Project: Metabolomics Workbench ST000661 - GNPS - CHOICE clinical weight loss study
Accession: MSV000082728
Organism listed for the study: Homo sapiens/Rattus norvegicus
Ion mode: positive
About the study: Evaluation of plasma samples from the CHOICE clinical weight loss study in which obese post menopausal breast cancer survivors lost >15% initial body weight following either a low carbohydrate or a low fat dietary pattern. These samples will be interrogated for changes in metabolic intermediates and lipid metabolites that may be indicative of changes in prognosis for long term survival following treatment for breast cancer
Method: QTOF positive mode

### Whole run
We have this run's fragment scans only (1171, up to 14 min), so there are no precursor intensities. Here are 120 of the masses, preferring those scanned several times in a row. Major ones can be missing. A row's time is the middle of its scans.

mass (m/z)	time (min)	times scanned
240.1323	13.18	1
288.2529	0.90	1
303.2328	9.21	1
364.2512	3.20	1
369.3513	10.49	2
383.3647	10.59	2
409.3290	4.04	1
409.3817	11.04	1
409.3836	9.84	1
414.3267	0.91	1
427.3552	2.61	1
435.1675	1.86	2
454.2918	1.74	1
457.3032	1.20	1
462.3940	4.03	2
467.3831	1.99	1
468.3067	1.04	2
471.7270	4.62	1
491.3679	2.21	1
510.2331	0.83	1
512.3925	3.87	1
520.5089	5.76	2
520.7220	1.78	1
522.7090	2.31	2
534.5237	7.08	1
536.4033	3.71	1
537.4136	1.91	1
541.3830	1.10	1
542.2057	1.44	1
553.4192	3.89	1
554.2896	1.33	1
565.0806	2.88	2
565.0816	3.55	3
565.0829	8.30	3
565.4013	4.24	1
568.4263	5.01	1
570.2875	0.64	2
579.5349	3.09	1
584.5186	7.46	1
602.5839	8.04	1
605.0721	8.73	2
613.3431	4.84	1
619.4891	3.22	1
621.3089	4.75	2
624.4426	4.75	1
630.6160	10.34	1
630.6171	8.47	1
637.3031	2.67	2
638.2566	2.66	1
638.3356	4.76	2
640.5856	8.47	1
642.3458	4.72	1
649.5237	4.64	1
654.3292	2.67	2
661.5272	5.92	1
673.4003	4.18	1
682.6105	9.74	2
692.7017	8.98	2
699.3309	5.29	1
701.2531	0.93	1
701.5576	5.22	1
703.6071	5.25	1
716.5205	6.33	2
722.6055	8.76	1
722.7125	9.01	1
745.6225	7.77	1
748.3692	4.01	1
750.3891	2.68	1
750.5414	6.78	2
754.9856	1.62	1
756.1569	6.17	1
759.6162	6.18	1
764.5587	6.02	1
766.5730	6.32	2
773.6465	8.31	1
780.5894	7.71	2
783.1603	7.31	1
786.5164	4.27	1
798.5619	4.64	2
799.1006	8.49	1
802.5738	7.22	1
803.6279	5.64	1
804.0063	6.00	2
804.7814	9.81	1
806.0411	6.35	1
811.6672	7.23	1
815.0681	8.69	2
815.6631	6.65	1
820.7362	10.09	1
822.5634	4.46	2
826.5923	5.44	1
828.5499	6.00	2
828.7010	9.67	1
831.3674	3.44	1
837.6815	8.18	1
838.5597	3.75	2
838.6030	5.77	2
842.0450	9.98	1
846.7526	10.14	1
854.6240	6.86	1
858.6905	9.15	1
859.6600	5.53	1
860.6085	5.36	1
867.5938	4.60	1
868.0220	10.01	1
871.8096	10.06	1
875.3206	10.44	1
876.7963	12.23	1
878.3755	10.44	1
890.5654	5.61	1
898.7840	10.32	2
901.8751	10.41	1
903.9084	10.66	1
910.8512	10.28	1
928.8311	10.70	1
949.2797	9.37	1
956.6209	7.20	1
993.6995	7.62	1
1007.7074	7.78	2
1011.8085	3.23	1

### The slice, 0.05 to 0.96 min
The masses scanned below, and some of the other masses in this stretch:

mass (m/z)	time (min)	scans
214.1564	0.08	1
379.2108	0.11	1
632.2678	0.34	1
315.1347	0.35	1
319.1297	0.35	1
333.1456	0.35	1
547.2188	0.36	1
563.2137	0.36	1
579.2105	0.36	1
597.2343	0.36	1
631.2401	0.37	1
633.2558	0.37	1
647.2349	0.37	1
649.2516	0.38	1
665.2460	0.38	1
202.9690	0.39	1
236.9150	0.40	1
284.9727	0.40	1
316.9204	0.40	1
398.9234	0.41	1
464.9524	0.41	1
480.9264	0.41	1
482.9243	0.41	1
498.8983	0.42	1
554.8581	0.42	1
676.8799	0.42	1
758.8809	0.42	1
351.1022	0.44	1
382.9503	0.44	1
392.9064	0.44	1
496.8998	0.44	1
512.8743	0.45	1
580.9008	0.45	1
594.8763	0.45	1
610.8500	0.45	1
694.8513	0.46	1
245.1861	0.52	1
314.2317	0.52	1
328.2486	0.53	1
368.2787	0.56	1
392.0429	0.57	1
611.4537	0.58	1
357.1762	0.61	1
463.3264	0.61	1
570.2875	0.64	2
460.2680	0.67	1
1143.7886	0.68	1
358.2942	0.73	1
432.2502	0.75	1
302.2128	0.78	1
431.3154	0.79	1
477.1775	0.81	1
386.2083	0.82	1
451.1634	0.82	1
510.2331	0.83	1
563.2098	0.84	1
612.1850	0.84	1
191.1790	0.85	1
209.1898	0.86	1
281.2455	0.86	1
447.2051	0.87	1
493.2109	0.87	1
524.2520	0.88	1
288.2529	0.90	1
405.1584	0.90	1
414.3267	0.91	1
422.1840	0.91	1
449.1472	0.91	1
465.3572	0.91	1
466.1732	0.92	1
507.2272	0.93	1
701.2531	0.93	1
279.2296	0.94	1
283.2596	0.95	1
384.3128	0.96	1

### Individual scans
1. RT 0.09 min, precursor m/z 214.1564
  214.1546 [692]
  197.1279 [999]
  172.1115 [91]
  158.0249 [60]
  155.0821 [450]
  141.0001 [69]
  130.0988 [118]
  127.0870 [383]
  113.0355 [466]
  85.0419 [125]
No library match. Formula: undetermined. Low-mass fragments fit 127.0870 C6H11N2O+.

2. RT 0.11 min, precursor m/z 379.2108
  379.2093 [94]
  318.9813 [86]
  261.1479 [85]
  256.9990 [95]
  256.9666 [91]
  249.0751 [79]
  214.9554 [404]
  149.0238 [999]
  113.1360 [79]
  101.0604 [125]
Tentative composition C21H31O6+. Confidence 0.59.
Peak assignments:
m/z 101.0604 C5H9O2+
m/z 149.0238 C8H5O3+
m/z 249.0751 C13H13O5+
m/z 261.1479 C16H21O3+
m/z 379.2093 C21H31O6+ precursor

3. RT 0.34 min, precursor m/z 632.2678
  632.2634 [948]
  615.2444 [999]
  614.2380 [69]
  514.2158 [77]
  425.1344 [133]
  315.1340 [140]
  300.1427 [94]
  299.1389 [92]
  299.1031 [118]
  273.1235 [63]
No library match. Tentative formulas, best first: C24H46N3O14S+, score 0.15. Precursor loses NH3 to 615.2444.

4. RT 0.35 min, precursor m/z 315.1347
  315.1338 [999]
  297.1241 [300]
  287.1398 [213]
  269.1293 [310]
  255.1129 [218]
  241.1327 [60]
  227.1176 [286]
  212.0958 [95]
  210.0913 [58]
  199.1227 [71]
Composition C17H19N2O4+; not identified further. Confidence 1.00. Class: Tetrapyrroles and derivatives. May be an in-source fragment.
Peak assignments:
m/z 199.1227 C13H15N2+
m/z 210.0913 C14H12NO+
m/z 227.1176 C14H15N2O+ (C3H4O3 lost)
m/z 241.1327 C15H17N2O+ (C2H2O3 lost)
m/z 255.1129 C15H15N2O2+ (C2H4O2 lost)
m/z 269.1293 C16H17N2O2+ (CH2O2 lost)
m/z 287.1398 C16H19N2O3+ (CO lost)
m/z 297.1241 C17H17N2O3+ (H2O lost)
m/z 315.1338 C17H19N2O4+ precursor

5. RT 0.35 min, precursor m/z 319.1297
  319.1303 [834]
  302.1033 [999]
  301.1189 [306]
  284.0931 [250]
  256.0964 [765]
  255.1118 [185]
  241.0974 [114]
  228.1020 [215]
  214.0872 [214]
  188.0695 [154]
Composition C16H19N2O5+; not identified further. May be an in-source fragment. Confidence 0.98.
Peak assignments:
m/z 214.0872 C13H12NO2+
m/z 228.1020 C14H14NO2+ (C2H5NO3 lost)
m/z 241.0974 C14H13N2O2+ (C2H6O3 lost)
m/z 255.1118 C15H15N2O2+ (CH2O2 + H2O lost)
m/z 256.0964 C15H14NO3+ (CH5NO2 lost)
m/z 284.0931 C16H14NO4+ (H2O + NH3 lost)
m/z 301.1189 C16H17N2O4+ (H2O lost)
m/z 302.1033 C16H16NO5+ (NH3 lost)
m/z 319.1303 C16H19N2O5+ precursor

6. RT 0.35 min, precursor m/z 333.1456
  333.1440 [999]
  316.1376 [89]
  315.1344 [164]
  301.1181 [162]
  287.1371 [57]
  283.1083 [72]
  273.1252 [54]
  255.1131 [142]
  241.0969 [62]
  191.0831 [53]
Tentative composition C17H21N2O5+. May be an in-source fragment. Confidence 0.78.
Peak assignments:
m/z 241.0969 C14H13N2O2+ (C3H8O3 lost)
m/z 255.1131 C15H15N2O2+ (C2H6O3 lost)
m/z 283.1083 C16H15N2O3+
m/z 301.1181 C16H17N2O4+ (CH4O lost)
m/z 315.1344 C17H19N2O4+ (H2O lost)
m/z 333.1440 C17H21N2O5+ precursor

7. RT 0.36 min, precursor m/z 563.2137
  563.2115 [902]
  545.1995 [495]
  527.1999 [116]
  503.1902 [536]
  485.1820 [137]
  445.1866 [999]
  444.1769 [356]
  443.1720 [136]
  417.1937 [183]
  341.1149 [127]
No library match. Tentative formulas, best first: C30H32FN4O4S+, score 0.12.

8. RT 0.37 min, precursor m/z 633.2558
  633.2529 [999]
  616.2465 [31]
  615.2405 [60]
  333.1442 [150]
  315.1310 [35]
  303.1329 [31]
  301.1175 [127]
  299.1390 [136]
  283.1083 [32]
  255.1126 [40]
C33H37N4O9+; most likely C33H36N4O9 as [M+H]+. No structure assigned. Confidence 0.89. Class: Tetrapyrroles and derivatives.
Peak assignments:
m/z 255.1126 C15H15N2O2+
m/z 283.1083 C16H15N2O3+
m/z 299.1390 C17H19N2O3+
m/z 301.1175 C16H17N2O4+
m/z 303.1329 C16H19N2O4+
m/z 315.1310 C12H19N4O6+
m/z 333.1442 C17H21N2O5+
m/z 633.2529 C33H37N4O9+ precursor

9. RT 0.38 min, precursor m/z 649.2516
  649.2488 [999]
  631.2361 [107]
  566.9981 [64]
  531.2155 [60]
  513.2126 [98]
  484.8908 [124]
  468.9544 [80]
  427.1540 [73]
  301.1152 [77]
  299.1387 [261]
C33H37N4O10+; most likely C33H36N4O10 as [M+H]+. No structure assigned. A better scan would help confirm this. Confidence 0.80.
Peak assignments:
m/z 299.1387 C17H19N2O3+
m/z 301.1152 C11H17N4O6+
m/z 427.1540 C27H23O5+
m/z 531.2155 C30H31N2O7+
m/z 649.2488 C33H37N4O10+ precursor

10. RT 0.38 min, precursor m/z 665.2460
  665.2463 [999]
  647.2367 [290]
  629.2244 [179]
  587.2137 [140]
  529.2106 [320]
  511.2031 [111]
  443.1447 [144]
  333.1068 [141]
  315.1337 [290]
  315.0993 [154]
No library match. Tentative formulas, best first: C36H38N2NaO9+, score 0.16. Precursor loses H2O to 647.2367.

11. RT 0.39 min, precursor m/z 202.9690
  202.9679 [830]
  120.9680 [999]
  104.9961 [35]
Likely salt cluster ion: C2H6O6PNa2+. Confidence 0.97.

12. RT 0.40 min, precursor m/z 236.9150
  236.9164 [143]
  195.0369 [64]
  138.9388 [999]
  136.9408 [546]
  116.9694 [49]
Likely inorganic or metal-containing ion. A better scan would help confirm this. Confidence 0.75.

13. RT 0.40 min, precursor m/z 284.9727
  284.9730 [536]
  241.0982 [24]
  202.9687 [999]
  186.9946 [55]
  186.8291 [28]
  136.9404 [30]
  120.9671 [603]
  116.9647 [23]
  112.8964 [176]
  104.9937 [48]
Likely inorganic or metal-containing ion. Confidence 0.80.

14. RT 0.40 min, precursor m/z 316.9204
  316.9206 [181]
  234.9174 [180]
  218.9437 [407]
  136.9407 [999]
Likely salt cluster ion: C4H9O8PNaK2+. Confidence 0.97.

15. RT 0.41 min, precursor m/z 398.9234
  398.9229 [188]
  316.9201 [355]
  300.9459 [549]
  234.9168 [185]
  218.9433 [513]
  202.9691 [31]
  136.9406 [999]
Likely inorganic or metal-containing ion. Confidence 0.80.

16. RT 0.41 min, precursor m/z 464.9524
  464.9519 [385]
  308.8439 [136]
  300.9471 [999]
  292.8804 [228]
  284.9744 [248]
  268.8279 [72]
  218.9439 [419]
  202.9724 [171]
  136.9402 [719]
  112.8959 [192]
Likely inorganic or metal-containing ion. Confidence 0.80.

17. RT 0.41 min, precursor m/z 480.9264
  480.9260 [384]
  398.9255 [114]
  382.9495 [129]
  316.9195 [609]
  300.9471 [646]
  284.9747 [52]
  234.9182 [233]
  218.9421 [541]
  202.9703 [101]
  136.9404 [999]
Likely inorganic or metal-containing ion. Confidence 0.80.

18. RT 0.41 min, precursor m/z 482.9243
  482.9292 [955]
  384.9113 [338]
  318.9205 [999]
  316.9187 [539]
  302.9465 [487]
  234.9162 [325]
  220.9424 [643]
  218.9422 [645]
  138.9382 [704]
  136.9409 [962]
Likely inorganic or metal-containing ion. Confidence 0.80.

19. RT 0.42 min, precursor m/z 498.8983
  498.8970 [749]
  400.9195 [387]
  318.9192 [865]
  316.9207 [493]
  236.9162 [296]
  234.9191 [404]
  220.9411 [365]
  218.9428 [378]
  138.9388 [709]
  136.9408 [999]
Likely salt cluster ion. Confidence 0.80.

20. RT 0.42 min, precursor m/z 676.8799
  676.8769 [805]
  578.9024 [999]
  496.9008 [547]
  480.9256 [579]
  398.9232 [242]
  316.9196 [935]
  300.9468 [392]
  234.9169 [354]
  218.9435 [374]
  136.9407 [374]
Likely inorganic or metal-containing ion. Confidence 0.80.

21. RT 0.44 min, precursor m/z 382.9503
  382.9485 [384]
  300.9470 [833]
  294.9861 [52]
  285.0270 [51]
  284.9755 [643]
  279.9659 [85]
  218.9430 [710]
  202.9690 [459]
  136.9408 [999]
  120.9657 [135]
Likely inorganic or metal-containing ion. Confidence 0.80.

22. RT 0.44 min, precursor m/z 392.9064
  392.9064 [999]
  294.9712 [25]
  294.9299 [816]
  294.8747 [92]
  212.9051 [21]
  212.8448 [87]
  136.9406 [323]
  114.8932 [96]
Likely inorganic or metal-containing ion. Confidence 0.80.

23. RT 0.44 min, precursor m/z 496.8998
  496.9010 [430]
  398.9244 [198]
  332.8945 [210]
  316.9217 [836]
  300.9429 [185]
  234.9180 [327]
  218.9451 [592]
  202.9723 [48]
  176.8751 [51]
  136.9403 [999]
Likely inorganic or metal-containing ion. Confidence 0.80.

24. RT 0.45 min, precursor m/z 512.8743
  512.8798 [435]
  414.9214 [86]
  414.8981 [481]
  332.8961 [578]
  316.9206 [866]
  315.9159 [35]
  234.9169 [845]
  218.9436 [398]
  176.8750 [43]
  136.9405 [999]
Likely inorganic or metal-containing ion. Confidence 0.80.

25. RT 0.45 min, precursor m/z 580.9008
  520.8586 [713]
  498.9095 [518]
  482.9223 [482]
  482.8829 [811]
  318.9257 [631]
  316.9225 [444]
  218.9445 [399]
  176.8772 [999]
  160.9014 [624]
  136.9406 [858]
Likely inorganic or metal-containing ion. Confidence 0.65.

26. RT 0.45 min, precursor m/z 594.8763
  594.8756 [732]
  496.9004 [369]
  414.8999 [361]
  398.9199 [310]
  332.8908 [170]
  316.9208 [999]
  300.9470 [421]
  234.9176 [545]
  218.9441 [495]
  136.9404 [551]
Likely inorganic or metal-containing ion. Confidence 0.80.

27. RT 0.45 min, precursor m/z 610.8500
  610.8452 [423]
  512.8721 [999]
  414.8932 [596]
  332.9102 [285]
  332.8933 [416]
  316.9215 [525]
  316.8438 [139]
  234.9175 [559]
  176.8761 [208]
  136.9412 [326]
Likely inorganic or metal-containing ion. Confidence 0.80.

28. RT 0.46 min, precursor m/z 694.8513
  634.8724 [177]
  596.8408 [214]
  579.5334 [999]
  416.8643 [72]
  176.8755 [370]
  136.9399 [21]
Likely inorganic or metal-containing ion. Confidence 0.80.

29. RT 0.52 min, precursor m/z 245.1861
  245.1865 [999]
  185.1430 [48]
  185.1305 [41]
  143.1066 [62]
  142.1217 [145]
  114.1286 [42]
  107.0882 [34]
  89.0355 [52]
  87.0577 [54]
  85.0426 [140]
Tentative composition C12H25N2O3+.

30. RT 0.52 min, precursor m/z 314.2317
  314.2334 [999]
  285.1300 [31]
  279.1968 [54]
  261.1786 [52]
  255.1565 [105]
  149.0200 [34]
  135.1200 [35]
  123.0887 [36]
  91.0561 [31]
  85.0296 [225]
Composition C17H32NO4+; not identified further.

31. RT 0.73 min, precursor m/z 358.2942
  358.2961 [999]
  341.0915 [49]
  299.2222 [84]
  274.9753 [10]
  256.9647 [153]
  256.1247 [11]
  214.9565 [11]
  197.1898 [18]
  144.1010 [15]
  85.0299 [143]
CAR 13:0, C20H39NO4, [M+H]+; acylcarnitine by its class-specific fragments.
Peak assignments:
m/z 197.1898 C13H25O+
m/z 299.2222 C17H31O4+ (C3H9N lost)
m/z 358.2961 C20H40NO4+ precursor

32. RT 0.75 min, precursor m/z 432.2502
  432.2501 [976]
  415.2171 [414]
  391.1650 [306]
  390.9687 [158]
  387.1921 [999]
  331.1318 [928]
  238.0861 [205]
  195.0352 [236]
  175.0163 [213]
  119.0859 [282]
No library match. Formula: undetermined. Low-mass fragments fit 119.0859 C9H11+.

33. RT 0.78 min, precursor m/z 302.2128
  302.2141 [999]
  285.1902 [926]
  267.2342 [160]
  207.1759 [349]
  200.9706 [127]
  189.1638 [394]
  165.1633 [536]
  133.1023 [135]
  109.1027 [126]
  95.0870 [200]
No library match. Formula: undetermined. Low-mass fragments fit 165.1633 C12H21+.

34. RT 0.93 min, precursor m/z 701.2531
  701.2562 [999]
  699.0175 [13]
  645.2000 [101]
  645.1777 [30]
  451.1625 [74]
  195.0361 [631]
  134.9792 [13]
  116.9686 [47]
Best formula C37H35F3N6O3S as [M+H]+; not identified further.
Peak assignments:
m/z 645.2000 C34H30F3N5O3S+•
m/z 701.2562 C37H36F3N6O3S+ precursor

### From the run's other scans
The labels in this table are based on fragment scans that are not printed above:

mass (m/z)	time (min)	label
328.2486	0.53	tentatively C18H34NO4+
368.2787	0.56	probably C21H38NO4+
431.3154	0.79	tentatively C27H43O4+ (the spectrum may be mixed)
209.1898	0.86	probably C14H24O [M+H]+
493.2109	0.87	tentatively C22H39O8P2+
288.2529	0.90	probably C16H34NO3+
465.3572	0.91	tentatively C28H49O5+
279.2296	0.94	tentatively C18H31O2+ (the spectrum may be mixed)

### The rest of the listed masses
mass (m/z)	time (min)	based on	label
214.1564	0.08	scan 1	no label
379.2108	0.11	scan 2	tentatively C21H31O6+
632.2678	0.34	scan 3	no label
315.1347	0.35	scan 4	C17H19N2O4+
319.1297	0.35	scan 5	C16H19N2O5+
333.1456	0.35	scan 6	tentatively C17H21N2O5+
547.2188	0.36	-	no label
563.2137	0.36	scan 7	no label
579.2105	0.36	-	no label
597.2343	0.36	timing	probably [M+H-2H2O]+ of the molecule that gives 633.2558 (C33H36N4O9)
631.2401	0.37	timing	probably [M+H-H2O]+ of the molecule that gives 649.2516 (C33H36N4O10)
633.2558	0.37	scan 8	probably C33H36N4O9 [M+H]+
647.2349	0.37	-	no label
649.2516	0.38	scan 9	probably C33H36N4O10 [M+H]+
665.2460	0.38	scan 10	no label
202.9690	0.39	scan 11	probably a salt cluster ion
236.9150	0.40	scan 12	probably an inorganic or metal-containing ion
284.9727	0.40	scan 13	probably an inorganic or metal-containing ion
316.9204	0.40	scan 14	probably a salt cluster ion
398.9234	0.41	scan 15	probably an inorganic or metal-containing ion
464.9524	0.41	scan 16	probably an inorganic or metal-containing ion
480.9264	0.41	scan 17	probably an inorganic or metal-containing ion
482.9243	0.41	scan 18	probably an inorganic or metal-containing ion
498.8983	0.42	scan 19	probably a salt cluster ion
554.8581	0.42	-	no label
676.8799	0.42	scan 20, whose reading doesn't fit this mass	no label
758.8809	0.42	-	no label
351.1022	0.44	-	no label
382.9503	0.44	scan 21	probably an inorganic or metal-containing ion
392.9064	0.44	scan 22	probably an inorganic or metal-containing ion
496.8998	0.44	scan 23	probably an inorganic or metal-containing ion
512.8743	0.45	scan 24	probably an inorganic or metal-containing ion
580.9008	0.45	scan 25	probably an inorganic or metal-containing ion
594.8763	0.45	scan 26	probably an inorganic or metal-containing ion
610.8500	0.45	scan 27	probably an inorganic or metal-containing ion
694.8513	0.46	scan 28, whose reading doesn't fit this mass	no label
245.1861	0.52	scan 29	tentatively C12H25N2O3+
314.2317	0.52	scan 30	probably C17H32NO4+
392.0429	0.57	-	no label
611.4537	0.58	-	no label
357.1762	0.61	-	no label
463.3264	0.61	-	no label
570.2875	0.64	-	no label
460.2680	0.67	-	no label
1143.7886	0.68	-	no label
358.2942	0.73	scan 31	CAR 13:0, C20H39NO4 [M+H]+
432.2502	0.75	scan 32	no label
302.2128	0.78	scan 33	no label
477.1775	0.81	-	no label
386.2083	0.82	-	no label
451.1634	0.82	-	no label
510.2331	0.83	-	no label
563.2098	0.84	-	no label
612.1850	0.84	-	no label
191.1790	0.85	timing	probably [M+H-H2O]+ of the molecule that gives 209.1898 (C14H24O)
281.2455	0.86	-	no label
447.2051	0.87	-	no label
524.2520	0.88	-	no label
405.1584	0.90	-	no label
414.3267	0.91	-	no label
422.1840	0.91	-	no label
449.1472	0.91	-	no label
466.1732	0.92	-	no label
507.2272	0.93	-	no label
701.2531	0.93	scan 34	probably C37H35F3N6O3S [M+H]+
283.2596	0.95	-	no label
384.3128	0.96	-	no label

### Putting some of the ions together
- At 0.37 min, 2 masses probably come from one molecule, C33H36N4O9: 633.2558 [M+H]+ and 597.2343 [M+H-2H2O]+.
- At 0.38 min, 2 masses probably come from one molecule, C33H36N4O10: 649.2516 [M+H]+ and 631.2401 [M+H-H2O]+.
- At 0.86 min, 2 masses probably come from one molecule, C14H24O: 209.1898 [M+H]+ and 191.1790 [M+H-H2O]+.